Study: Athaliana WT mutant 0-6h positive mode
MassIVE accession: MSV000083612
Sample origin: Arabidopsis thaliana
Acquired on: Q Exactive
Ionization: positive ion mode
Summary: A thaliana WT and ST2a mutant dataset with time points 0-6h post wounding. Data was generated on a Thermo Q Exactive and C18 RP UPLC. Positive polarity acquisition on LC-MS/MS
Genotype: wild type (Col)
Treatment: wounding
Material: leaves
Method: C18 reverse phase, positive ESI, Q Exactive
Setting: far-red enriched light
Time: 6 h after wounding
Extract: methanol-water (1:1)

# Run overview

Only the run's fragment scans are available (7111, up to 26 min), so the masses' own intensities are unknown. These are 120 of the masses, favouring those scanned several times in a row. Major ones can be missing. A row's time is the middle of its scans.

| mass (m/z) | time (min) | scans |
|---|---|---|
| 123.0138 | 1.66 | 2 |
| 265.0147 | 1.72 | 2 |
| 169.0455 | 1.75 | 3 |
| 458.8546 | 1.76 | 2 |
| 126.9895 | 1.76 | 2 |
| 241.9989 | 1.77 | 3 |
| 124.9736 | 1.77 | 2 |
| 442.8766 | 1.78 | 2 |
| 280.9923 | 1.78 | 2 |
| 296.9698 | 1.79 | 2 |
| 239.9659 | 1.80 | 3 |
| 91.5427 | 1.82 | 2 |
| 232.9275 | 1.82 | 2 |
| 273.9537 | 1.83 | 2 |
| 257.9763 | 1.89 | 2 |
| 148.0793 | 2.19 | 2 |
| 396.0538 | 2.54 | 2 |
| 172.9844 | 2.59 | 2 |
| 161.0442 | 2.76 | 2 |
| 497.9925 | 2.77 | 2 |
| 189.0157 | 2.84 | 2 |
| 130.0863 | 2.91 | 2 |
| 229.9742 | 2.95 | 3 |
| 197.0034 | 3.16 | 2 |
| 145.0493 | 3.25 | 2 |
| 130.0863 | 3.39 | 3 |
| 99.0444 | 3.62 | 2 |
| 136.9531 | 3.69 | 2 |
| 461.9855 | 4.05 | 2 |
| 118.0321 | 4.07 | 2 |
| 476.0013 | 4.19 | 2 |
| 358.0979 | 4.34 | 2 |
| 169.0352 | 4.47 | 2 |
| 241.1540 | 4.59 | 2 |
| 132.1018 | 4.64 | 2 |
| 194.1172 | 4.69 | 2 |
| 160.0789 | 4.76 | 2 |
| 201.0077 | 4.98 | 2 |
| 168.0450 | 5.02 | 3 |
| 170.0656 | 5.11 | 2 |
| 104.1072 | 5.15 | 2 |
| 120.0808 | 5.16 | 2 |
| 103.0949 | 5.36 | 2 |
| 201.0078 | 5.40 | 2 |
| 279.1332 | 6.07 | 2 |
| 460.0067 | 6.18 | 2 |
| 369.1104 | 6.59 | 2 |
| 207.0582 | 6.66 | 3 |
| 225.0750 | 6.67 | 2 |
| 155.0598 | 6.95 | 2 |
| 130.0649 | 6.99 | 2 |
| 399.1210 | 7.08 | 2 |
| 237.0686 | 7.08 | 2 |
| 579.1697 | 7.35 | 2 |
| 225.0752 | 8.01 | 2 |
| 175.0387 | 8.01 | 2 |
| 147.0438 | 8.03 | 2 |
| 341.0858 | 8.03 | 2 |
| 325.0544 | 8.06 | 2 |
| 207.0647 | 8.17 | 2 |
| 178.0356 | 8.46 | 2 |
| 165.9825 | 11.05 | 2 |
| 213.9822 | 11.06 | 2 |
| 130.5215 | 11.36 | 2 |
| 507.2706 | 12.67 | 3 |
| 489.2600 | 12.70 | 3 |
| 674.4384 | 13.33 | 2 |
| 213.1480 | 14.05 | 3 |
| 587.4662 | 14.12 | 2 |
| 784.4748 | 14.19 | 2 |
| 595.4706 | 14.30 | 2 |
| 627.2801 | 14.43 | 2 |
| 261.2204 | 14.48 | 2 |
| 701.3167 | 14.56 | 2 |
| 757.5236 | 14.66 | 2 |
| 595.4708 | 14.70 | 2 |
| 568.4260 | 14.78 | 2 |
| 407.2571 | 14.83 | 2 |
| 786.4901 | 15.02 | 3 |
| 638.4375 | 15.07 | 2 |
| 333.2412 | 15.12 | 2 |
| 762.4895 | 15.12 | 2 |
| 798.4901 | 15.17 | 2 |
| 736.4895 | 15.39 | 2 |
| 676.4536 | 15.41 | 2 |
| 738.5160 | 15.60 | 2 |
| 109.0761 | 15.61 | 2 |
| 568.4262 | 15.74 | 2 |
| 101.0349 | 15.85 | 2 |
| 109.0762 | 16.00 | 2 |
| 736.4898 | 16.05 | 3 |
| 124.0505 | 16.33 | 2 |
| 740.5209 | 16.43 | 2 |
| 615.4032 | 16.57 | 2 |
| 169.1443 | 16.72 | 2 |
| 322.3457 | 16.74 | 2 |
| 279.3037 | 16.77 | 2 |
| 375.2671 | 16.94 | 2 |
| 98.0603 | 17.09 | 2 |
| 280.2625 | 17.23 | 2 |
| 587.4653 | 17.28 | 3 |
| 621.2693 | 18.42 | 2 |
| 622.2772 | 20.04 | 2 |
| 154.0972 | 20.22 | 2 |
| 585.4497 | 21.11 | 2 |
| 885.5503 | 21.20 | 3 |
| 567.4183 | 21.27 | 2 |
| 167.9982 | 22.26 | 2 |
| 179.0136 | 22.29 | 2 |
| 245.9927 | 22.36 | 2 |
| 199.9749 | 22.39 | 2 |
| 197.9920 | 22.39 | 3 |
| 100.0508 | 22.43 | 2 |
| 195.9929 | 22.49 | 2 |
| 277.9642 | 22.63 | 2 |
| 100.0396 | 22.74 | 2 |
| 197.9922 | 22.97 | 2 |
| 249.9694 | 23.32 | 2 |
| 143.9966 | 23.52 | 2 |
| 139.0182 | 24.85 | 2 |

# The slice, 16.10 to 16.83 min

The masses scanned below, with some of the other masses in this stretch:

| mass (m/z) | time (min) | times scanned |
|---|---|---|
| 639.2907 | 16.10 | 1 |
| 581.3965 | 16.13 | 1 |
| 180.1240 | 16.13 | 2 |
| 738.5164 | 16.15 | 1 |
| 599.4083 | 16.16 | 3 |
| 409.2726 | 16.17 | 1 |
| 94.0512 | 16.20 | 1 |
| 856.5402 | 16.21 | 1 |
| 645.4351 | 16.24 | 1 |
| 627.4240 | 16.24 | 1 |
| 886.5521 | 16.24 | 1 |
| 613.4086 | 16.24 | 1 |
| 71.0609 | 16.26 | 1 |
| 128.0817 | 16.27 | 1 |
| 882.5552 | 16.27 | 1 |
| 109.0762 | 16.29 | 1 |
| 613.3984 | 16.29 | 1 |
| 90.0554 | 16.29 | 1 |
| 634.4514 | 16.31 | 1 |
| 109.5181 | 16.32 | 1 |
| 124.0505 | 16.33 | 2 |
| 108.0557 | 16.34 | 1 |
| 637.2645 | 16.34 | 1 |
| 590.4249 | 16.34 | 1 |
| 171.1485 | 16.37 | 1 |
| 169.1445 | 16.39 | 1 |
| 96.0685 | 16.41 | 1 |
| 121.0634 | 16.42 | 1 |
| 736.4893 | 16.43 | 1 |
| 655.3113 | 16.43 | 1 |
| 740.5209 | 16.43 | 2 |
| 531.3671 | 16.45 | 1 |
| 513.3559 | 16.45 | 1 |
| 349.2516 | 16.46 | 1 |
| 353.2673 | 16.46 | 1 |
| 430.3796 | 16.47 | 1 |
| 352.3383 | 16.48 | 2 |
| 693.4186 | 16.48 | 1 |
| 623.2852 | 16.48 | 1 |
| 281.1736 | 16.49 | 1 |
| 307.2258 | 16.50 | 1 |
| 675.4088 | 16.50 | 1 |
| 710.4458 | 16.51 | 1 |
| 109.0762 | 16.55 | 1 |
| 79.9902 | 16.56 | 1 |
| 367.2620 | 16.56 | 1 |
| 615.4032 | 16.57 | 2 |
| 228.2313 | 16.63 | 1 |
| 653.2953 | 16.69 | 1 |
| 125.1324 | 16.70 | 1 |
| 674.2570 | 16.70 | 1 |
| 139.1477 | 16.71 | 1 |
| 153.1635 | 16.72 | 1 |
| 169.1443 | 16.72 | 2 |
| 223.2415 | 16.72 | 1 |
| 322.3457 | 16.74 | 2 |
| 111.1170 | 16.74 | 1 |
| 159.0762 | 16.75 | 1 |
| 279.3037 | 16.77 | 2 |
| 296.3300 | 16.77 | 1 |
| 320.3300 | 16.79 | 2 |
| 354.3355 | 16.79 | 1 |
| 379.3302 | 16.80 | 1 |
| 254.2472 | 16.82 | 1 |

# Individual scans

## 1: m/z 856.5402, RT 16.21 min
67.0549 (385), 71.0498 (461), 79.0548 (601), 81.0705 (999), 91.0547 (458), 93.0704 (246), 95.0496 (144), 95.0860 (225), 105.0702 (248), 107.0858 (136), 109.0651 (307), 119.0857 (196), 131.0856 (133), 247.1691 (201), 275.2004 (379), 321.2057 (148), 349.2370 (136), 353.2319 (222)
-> Fragments with one fitting formula: 131.0856 C10H11+, 119.0857 C9H11+, 109.0651 C7H9O+, 107.0858 C8H11+, 105.0702 C8H9+, 95.0860 C7H11+, 95.0496 C6H7O+, 93.0704 C7H9+, 91.0547 C7H7+, 81.0705 C6H9+, 79.0548 C6H7+, 71.0498 C4H7O+, 67.0549 C5H7+. Possible markers: 91.0547 (benzyl or tropylium). No formula scored well. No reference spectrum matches. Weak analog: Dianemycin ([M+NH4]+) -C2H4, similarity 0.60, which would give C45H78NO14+.

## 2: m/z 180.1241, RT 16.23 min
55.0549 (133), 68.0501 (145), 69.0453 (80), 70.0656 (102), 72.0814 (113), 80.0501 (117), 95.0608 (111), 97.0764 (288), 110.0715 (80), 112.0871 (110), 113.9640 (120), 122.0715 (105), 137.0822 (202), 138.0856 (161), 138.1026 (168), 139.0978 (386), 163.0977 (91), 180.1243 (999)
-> Ion formula C8H14N5+; adduct and structure open. (p = 1.00).
Fragment ions:
180.1243 C8H14N5+ precursor
163.0977 C8H11N4+
139.0978 C6H11N4+
138.1026 C7H12N3+
137.0822 C6H9N4+
122.0715 C6H8N3+
112.0871 C5H10N3+
110.0715 C5H8N3+
97.0764 C5H9N2+
95.0608 C5H7N2+
80.0501 C5H6N+
72.0814 C4H10N+
70.0656 C4H8N+
69.0453 C3H5N2+
68.0501 C4H6N+
55.0549 C4H7+

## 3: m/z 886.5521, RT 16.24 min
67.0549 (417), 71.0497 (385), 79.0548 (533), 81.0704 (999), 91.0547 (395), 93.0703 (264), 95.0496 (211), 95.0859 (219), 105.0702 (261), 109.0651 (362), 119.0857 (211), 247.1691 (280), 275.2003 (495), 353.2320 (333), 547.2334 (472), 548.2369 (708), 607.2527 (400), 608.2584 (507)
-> C55H73N4O6+; most likely C55H72N4O6 as [M+H]+. No structure assigned. (p = 0.73) Class: Tetrapyrroles and derivatives. What was isolated is the M+1 isotope of that ion.

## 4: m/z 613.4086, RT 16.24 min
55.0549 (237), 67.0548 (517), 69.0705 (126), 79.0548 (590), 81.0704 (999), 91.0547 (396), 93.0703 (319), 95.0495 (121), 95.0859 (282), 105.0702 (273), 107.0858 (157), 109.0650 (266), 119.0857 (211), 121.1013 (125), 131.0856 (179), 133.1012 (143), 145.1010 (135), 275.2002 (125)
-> Tentative composition C37H57O7+. Another ion of the same compound would help confirm this. (p = 0.67).
Fragment ions:
275.2002 C18H27O2+
145.1010 C11H13+
133.1012 C10H13+
131.0856 C10H11+
121.1013 C9H13+
119.0857 C9H11+
109.0650 C7H9O+
107.0858 C8H11+
105.0702 C8H9+
95.0859 C7H11+
95.0495 C6H7O+
93.0703 C7H9+
91.0547 C7H7+
81.0704 C6H9+
79.0548 C6H7+
69.0705 C5H9+
67.0548 C5H7+
55.0549 C4H7+

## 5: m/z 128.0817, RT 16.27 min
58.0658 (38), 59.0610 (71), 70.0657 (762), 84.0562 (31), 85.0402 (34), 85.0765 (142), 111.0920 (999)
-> Tentative composition C5H10N3O+.

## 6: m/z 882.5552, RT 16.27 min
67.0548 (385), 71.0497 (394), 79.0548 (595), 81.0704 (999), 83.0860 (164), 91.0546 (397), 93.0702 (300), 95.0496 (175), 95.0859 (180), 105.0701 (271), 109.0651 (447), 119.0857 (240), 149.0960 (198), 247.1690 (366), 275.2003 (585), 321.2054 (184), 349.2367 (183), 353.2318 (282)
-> Fragments with one fitting formula: 119.0857 C9H11+, 109.0651 C7H9O+, 105.0701 C8H9+, 95.0859 C7H11+, 95.0496 C6H7O+, 93.0702 C7H9+, 91.0546 C7H7+, 83.0860 C6H11+, 81.0704 C6H9+, 79.0548 C6H7+, 71.0497 C4H7O+, 67.0548 C5H7+. Possible markers: 91.0546 (benzyl or tropylium). No formula scored well. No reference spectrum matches.

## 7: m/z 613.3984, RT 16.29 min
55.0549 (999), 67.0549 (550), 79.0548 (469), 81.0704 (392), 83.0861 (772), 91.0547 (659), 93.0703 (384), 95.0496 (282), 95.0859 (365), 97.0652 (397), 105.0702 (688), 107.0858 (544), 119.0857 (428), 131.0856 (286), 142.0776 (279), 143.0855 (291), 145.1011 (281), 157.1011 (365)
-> Fragments with one fitting formula: 157.1011 C12H13+, 145.1011 C11H13+, 143.0855 C11H11+, 131.0856 C10H11+, 119.0857 C9H11+, 107.0858 C8H11+, 105.0702 C8H9+, 97.0652 C6H9O+, 95.0859 C7H11+, 95.0496 C6H7O+, 93.0703 C7H9+, 91.0547 C7H7+, 83.0861 C6H11+, 81.0704 C6H9+, 79.0548 C6H7+, 67.0549 C5H7+, 55.0549 C4H7+. Possible markers: 91.0547 (benzyl or tropylium). Tentative formulas, best first: C39H53N2O4+ 0.29. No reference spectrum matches.

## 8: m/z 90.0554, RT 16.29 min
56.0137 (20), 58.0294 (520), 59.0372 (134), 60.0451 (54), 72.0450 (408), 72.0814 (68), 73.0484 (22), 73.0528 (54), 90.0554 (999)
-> Tentative composition C3H8NO2+. (p = 0.80).
Fragment ions:
90.0554 C3H8NO2+ precursor
72.0450 C3H6NO+
60.0451 C2H6NO+
58.0294 C2H4NO+
Structure candidates for C3H7NO2 [M+H]+, most likely first:
Lactamide, CC(O)C(N)=O 0.12
other 0.88

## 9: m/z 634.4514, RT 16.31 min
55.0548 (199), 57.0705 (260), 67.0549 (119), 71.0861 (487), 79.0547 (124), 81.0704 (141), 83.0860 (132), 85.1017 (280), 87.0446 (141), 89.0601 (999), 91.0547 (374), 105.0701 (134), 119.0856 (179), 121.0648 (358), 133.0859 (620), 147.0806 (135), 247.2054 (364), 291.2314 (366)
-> Ion formula C33H64NO10+; adduct and structure open. (p = 1.00).
Fragment ions:
247.2054 C17H27O+
147.0806 C10H11O+
133.0859 C6H13O3+
121.0648 C8H9O+
119.0856 C9H11+
105.0701 C8H9+
91.0547 C7H7+
89.0601 C4H9O2+
87.0446 C4H7O2+
85.1017 C6H13+
83.0860 C6H11+
81.0704 C6H9+
79.0547 C6H7+
71.0861 C5H11+
67.0549 C5H7+
57.0705 C4H9+
55.0548 C4H7+

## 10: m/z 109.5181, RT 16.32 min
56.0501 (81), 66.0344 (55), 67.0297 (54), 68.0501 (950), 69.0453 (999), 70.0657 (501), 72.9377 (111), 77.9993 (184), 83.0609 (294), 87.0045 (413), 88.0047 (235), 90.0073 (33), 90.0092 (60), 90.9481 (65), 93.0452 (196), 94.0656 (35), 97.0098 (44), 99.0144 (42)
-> No formula scored well. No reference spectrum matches.

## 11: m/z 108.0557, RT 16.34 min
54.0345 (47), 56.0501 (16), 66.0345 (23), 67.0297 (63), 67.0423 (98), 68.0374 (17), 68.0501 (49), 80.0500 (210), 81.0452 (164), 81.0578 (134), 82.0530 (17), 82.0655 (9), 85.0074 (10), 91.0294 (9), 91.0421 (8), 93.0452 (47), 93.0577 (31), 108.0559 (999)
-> Ion formula C5H6N3+; adduct and structure open. (p = 0.96).
Fragment ions:
108.0559 C5H6N3+ precursor
91.0294 C5H3N2+
81.0452 C4H5N2+
68.0501 C4H6N+
67.0297 C3H3N2+
66.0345 C4H4N+
54.0345 C3H4N+

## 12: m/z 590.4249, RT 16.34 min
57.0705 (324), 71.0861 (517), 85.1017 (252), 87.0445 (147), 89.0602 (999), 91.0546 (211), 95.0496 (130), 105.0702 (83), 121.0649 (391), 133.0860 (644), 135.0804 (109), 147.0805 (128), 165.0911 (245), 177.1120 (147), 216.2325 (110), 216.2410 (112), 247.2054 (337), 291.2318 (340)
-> Tentatively CCCCCCCCCc1ccc(OCCOCCOCCOCCOCCOCCOCCOCCO)cc1 or a related isomer (C31H56O9, [M+NH4]+). (p = 0.52). Class: Phenol ethers.
Fragment ions:
291.2318 C19H31O2+
247.2054 C17H27O+
216.2325 C13H30NO+
165.0911 C10H13O2+
147.0805 C10H11O+
135.0804 C9H11O+
121.0649 C8H9O+
105.0702 C8H9+
95.0496 C6H7O+
91.0546 C7H7+
87.0445 C4H7O2+
85.1017 C6H13+
71.0861 C5H11+
57.0705 C4H9+
Structure candidates for C31H56O9 [M+NH4]+, most likely first:
CCCCCCCCCc1ccc(OCCOCCOCCOCCOCCOCCOCCOCCO)cc1 0.33
CCCCCCC(C)(C)c1ccc(OCCOCCOCCOCCOCCOCCOCCOCCO)cc1 0.07
CCC(C)CCC(CC)c1ccc(OCCOCCOCCOCCOCCOCCOCCOCCO)cc1 0.03
other 0.57

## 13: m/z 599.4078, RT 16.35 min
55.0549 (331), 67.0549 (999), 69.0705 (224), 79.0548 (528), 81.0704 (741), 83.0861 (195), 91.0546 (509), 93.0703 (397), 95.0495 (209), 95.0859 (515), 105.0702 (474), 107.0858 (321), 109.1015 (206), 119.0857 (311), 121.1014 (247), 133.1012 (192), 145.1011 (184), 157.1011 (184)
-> Tentative formulas, best first: C40H55O4+ 0.79; C33H60O7P+ 0.12. The first would be C40H54O4 as [M+H]+. Under C40H55O4+: peaks explained: 157.1011 C12H13+, 145.1011 C11H13+, 133.1012 C10H13+, 121.1014 C9H13+, 119.0857 C9H11+, 109.1015 C8H13+, 107.0858 C8H11+, 105.0702 C8H9+, 95.0859 C7H11+, 95.0495 C6H7O+, 93.0703 C7H9+, 91.0546 C7H7+, 83.0861 C6H11+, 81.0704 C6H9+, 79.0548 C6H7+, 69.0705 C5H9+, 67.0549 C5H7+, 55.0549 C4H7+. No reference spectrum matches. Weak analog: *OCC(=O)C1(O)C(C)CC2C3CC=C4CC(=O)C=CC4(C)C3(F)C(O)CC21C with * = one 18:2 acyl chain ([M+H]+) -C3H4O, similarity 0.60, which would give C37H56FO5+.

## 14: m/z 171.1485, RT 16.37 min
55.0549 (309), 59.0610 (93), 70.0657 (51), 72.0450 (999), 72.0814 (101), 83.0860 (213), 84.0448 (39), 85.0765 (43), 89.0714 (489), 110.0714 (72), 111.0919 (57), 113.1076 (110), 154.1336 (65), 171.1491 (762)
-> C9H19N2O+; most likely C9H18N2O as [M+H]+. No structure assigned. (p = 0.87).
Fragment ions:
171.1491 C9H19N2O+ precursor
113.1076 C6H13N2+
111.0919 C6H11N2+
89.0714 C3H9N2O+
85.0765 C4H9N2+
83.0860 C6H11+
72.0814 C4H10N+
72.0450 C3H6NO+
70.0657 C4H8N+
59.0610 C2H7N2+
55.0549 C4H7+
Structure candidates for C9H18N2O [M+H]+, most likely first:
3-Cyclohexyl-1,1-dimethylurea, CN(C)C(=O)NC1CCCCC1 0.27
other 0.73

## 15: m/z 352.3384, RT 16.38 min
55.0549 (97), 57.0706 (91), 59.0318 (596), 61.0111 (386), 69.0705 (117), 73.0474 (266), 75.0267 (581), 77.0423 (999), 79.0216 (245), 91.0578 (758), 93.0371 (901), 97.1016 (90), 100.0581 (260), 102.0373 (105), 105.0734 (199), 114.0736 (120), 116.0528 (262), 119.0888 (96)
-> Fragments with one fitting formula: 97.1016 C7H13+, 69.0705 C5H9+, 57.0706 C4H9+, 55.0549 C4H7+. No formula scored well. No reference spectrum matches.

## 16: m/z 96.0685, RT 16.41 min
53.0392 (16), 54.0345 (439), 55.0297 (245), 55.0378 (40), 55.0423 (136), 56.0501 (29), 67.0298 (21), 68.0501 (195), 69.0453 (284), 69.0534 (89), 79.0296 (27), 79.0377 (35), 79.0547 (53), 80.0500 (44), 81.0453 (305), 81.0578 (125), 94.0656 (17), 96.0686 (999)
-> Fragments with one fitting formula: 81.0453 C4H5N2+, 80.0500 C5H6N+, 69.0453 C3H5N2+, 68.0501 C4H6N+, 56.0501 C3H6N+, 55.0297 C2H3N2+, 54.0345 C3H4N+. No formula scored well. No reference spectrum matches.

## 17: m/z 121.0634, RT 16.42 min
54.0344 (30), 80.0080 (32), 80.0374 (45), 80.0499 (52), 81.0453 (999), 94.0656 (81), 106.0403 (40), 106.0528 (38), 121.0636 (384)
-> Fragments with one fitting formula: 81.0453 C4H5N2+, 80.0499 C5H6N+. No formula scored well. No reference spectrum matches.

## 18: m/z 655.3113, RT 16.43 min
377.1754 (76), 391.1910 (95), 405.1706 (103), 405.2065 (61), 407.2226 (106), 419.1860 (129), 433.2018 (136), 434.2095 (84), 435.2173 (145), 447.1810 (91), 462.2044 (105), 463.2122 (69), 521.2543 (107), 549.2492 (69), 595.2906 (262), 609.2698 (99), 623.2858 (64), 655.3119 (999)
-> C37H43N4O7+; most likely C37H42N4O7 as [M+H]+. No structure assigned. (p = 0.87). Class: Tetrapyrroles and derivatives.
Fragment ions:
655.3119 C37H43N4O7+ precursor
623.2858 C36H39N4O6+
609.2698 C35H37N4O6+
595.2906 C35H39N4O5+
462.2044 C26H28N3O5+
434.2095 C25H28N3O4+
405.2065 C26H29O4+
391.1910 C25H27O4+
377.1754 C24H25O4+

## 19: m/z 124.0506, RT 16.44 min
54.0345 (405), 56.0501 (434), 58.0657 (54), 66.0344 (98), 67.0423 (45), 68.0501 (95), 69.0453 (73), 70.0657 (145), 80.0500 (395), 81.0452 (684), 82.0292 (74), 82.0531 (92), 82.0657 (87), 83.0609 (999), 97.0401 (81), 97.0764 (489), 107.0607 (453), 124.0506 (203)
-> C5H6N3O+; most likely C5H5N3O as [M+H]+. No structure assigned.

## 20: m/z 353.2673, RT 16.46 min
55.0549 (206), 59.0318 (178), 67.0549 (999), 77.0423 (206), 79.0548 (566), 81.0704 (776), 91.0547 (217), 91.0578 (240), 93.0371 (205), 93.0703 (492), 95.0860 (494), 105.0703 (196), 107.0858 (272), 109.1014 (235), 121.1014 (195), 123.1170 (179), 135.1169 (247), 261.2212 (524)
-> Tentatively the lipid MG 18:3 (C21H36O4, [M+H]+). (p = 0.55).
Fragment ions:
261.2212 C18H29O+
135.1169 C10H15+
123.1170 C9H15+
121.1014 C9H13+
109.1014 C8H13+
107.0858 C8H11+
105.0703 C8H9+
95.0860 C7H11+
93.0703 C7H9+
91.0547 C7H7+
81.0704 C6H9+
79.0548 C6H7+
67.0549 C5H7+
55.0549 C4H7+

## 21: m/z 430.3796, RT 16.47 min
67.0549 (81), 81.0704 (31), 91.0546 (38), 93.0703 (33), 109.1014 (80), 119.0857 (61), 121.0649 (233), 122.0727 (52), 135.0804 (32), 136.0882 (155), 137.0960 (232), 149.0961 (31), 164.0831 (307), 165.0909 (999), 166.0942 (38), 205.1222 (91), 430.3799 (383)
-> Fragments with one fitting formula: 119.0857 C9H11+, 109.1014 C8H13+, 67.0549 C5H7+. No formula scored well. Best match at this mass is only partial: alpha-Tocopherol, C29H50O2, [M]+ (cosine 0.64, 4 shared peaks).

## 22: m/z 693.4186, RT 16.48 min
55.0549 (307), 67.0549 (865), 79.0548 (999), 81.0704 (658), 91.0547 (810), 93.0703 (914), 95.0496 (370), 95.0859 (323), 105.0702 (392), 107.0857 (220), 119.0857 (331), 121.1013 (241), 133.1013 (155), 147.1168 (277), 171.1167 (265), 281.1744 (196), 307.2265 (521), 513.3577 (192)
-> Tentative composition C38H61O11+. (p = 0.59).
Fragment ions:
513.3577 C32H49O5+
307.2265 C19H31O3+
281.1744 C16H25O4+
171.1167 C13H15+
147.1168 C11H15+
133.1013 C10H13+
121.1013 C9H13+
119.0857 C9H11+
107.0857 C8H11+
105.0702 C8H9+
95.0859 C7H11+
95.0496 C6H7O+
93.0703 C7H9+
91.0547 C7H7+
81.0704 C6H9+
79.0548 C6H7+
67.0549 C5H7+
55.0549 C4H7+

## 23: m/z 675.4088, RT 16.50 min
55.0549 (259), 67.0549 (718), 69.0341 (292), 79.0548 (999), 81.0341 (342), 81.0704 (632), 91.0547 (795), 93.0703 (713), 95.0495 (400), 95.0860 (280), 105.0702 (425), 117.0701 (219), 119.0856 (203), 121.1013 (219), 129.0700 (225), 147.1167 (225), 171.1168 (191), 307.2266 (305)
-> Tentative composition C38H59O10+. Another ion of the same compound would help confirm this. (p = 0.66).
Fragment ions:
307.2266 C19H31O3+
171.1168 C13H15+
147.1167 C11H15+
129.0700 C10H9+
121.1013 C9H13+
119.0856 C9H11+
117.0701 C9H9+
105.0702 C8H9+
95.0860 C7H11+
95.0495 C6H7O+
93.0703 C7H9+
91.0547 C7H7+
81.0704 C6H9+
81.0341 C5H5O+
79.0548 C6H7+
69.0341 C4H5O+
67.0549 C5H7+
55.0549 C4H7+

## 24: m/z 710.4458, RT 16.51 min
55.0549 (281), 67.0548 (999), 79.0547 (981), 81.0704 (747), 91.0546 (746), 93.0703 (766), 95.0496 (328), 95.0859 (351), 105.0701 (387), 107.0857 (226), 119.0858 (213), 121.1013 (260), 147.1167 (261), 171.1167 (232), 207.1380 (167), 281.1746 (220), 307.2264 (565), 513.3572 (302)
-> C38H64NO11+; most likely C38H60O11 as [M+NH4]+. No structure assigned. (p = 0.76).
Fragment ions:
513.3572 C32H49O5+
307.2264 C19H31O3+
281.1746 C16H25O4+
207.1380 C13H19O2+
171.1167 C13H15+
147.1167 C11H15+
121.1013 C9H13+
119.0858 C9H11+
107.0857 C8H11+
105.0701 C8H9+
95.0859 C7H11+
95.0496 C6H7O+
93.0703 C7H9+
91.0546 C7H7+
81.0704 C6H9+
79.0547 C6H7+
67.0548 C5H7+
55.0549 C4H7+

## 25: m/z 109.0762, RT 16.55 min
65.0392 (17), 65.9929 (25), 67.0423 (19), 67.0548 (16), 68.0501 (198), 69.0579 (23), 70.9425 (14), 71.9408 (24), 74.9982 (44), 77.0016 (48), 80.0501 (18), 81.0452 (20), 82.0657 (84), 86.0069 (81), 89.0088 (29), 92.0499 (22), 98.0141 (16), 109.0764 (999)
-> Ion formula C6H9N2+; adduct and structure open. Possibly formed in the source. (p = 0.97).
Fragment ions:
109.0764 C6H9N2+ precursor
92.0499 C6H6N+
82.0657 C5H8N+
81.0452 C4H5N2+
80.0501 C5H6N+
68.0501 C4H6N+
67.0548 C5H7+
65.0392 C5H5+

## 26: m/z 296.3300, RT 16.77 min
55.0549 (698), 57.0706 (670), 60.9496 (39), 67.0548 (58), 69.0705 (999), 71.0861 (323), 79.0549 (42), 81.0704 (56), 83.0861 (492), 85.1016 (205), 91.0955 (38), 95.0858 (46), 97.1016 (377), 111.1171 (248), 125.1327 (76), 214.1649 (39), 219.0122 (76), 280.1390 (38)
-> Ion formula C20H42N+; adduct and structure open. (p = 1.00).
Fragment ions:
125.1327 C9H17+
111.1171 C8H15+
97.1016 C7H13+
95.0858 C7H11+
85.1016 C6H13+
83.0861 C6H11+
81.0704 C6H9+
71.0861 C5H11+
69.0705 C5H9+
67.0548 C5H7+
57.0706 C4H9+
55.0549 C4H7+

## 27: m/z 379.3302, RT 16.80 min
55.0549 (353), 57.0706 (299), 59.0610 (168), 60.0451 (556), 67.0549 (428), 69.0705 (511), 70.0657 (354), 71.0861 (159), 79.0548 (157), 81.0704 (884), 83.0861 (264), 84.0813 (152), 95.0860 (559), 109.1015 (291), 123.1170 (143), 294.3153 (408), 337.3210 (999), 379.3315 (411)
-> Mass differences fit C2H2O to 337.3210. Tentative formulas, best first: C23H43N2O2+ 0.53. The first would be C23H42N2O2 as [M+H]+. Under C23H43N2O2+: assigned product ions: 337.3210 C21H41N2O+, 294.3153 C20H40N+, 123.1170 C9H15+, 109.1015 C8H13+, 95.0860 C7H11+, 84.0813 C5H10N+, 83.0861 C6H11+, 81.0704 C6H9+, 79.0548 C6H7+, 71.0861 C5H11+, 70.0657 C4H8N+, 69.0705 C5H9+, 67.0549 C5H7+, 60.0451 C2H6NO+, 59.0610 C2H7N2+, 57.0706 C4H9+, 55.0549 C4H7+. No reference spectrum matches.

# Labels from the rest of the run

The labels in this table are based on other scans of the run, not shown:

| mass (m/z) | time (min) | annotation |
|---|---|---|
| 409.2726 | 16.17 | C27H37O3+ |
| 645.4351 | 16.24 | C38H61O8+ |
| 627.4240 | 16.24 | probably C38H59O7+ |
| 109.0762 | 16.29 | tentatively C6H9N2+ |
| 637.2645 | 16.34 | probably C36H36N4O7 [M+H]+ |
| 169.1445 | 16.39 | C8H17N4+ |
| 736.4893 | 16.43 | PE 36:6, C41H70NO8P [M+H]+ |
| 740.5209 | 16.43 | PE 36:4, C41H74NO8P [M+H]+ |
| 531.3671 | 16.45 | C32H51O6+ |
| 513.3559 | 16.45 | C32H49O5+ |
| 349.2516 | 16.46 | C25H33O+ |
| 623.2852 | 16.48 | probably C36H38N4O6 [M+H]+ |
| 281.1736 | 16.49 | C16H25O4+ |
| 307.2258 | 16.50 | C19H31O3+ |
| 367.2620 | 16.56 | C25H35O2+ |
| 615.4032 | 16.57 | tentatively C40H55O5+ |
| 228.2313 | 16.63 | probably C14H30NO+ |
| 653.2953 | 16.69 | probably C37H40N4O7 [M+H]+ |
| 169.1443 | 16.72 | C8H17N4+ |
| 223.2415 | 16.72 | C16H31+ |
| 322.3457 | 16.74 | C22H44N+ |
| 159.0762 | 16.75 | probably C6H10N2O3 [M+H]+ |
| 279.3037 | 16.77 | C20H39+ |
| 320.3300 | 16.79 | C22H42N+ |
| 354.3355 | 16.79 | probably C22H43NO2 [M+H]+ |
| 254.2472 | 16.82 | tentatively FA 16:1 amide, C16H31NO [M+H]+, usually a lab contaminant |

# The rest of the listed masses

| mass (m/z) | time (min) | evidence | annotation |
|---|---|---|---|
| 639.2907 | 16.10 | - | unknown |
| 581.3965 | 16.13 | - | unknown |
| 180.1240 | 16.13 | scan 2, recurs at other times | C8H14N5+ (perhaps background, or a peak's tail) |
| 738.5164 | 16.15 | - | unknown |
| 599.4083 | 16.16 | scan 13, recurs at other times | unknown (perhaps background, or a peak's tail) |
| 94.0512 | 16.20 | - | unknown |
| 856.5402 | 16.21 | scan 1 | unknown |
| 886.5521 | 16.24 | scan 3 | perhaps an isotope peak of C55H73N4O6+ |
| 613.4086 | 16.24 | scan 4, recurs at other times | tentatively C37H57O7+ (perhaps background, or a peak's tail) |
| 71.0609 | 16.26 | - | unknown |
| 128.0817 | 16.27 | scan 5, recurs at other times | tentatively C5H10N3O+ (perhaps background, or a peak's tail) |
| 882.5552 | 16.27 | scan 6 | unknown |
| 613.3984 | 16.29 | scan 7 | unknown |
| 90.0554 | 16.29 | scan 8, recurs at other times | tentatively C3H8NO2+ (perhaps background, or a peak's tail) |
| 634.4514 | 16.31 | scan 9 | C33H64NO10+ |
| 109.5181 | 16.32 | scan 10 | unknown |
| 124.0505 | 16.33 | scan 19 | probably C5H5N3O [M+H]+ |
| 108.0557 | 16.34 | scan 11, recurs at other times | C5H6N3+ (perhaps background, or a peak's tail) |
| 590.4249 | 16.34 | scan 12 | tentatively CCCCCCCCCc1ccc(OCCOCCOCCOCCOCCOCCOCCOCCO)cc1 or an isomer, C31H56O9 [M+NH4]+, usually a lab contaminant |
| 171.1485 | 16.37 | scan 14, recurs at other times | probably C9H18N2O [M+H]+ (perhaps background, or a peak's tail) |
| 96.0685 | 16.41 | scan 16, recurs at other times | unknown (perhaps background, or a peak's tail) |
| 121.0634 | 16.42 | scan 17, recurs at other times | unknown (perhaps background, or a peak's tail) |
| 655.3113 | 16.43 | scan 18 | probably C37H42N4O7 [M+H]+ |
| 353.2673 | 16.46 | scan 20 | tentatively MG 18:3, C21H36O4 [M+H]+ |
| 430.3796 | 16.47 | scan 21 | unknown |
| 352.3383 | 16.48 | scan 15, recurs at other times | unknown (perhaps background, or a peak's tail) |
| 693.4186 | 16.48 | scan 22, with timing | probably [M+H]+ of the molecule that gives 710.4458 (C38H60O11) |
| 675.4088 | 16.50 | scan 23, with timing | probably [M+H-H2O]+ of the molecule that gives 710.4458 (C38H60O11) |
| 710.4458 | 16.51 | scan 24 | probably C38H60O11 [M+NH4]+ |
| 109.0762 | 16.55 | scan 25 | probably C6H9N2+ |
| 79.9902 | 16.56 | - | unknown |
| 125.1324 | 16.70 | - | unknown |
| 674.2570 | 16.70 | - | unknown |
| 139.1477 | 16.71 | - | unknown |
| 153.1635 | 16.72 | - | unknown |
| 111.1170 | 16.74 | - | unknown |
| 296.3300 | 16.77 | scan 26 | C20H42N+ |
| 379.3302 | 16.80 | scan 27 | unknown |

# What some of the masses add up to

- At 16.51 min, 3 masses probably come from one molecule, C38H60O11: 710.4458 [M+NH4]+, 693.4186 [M+H]+ and 675.4088 [M+H-H2O]+.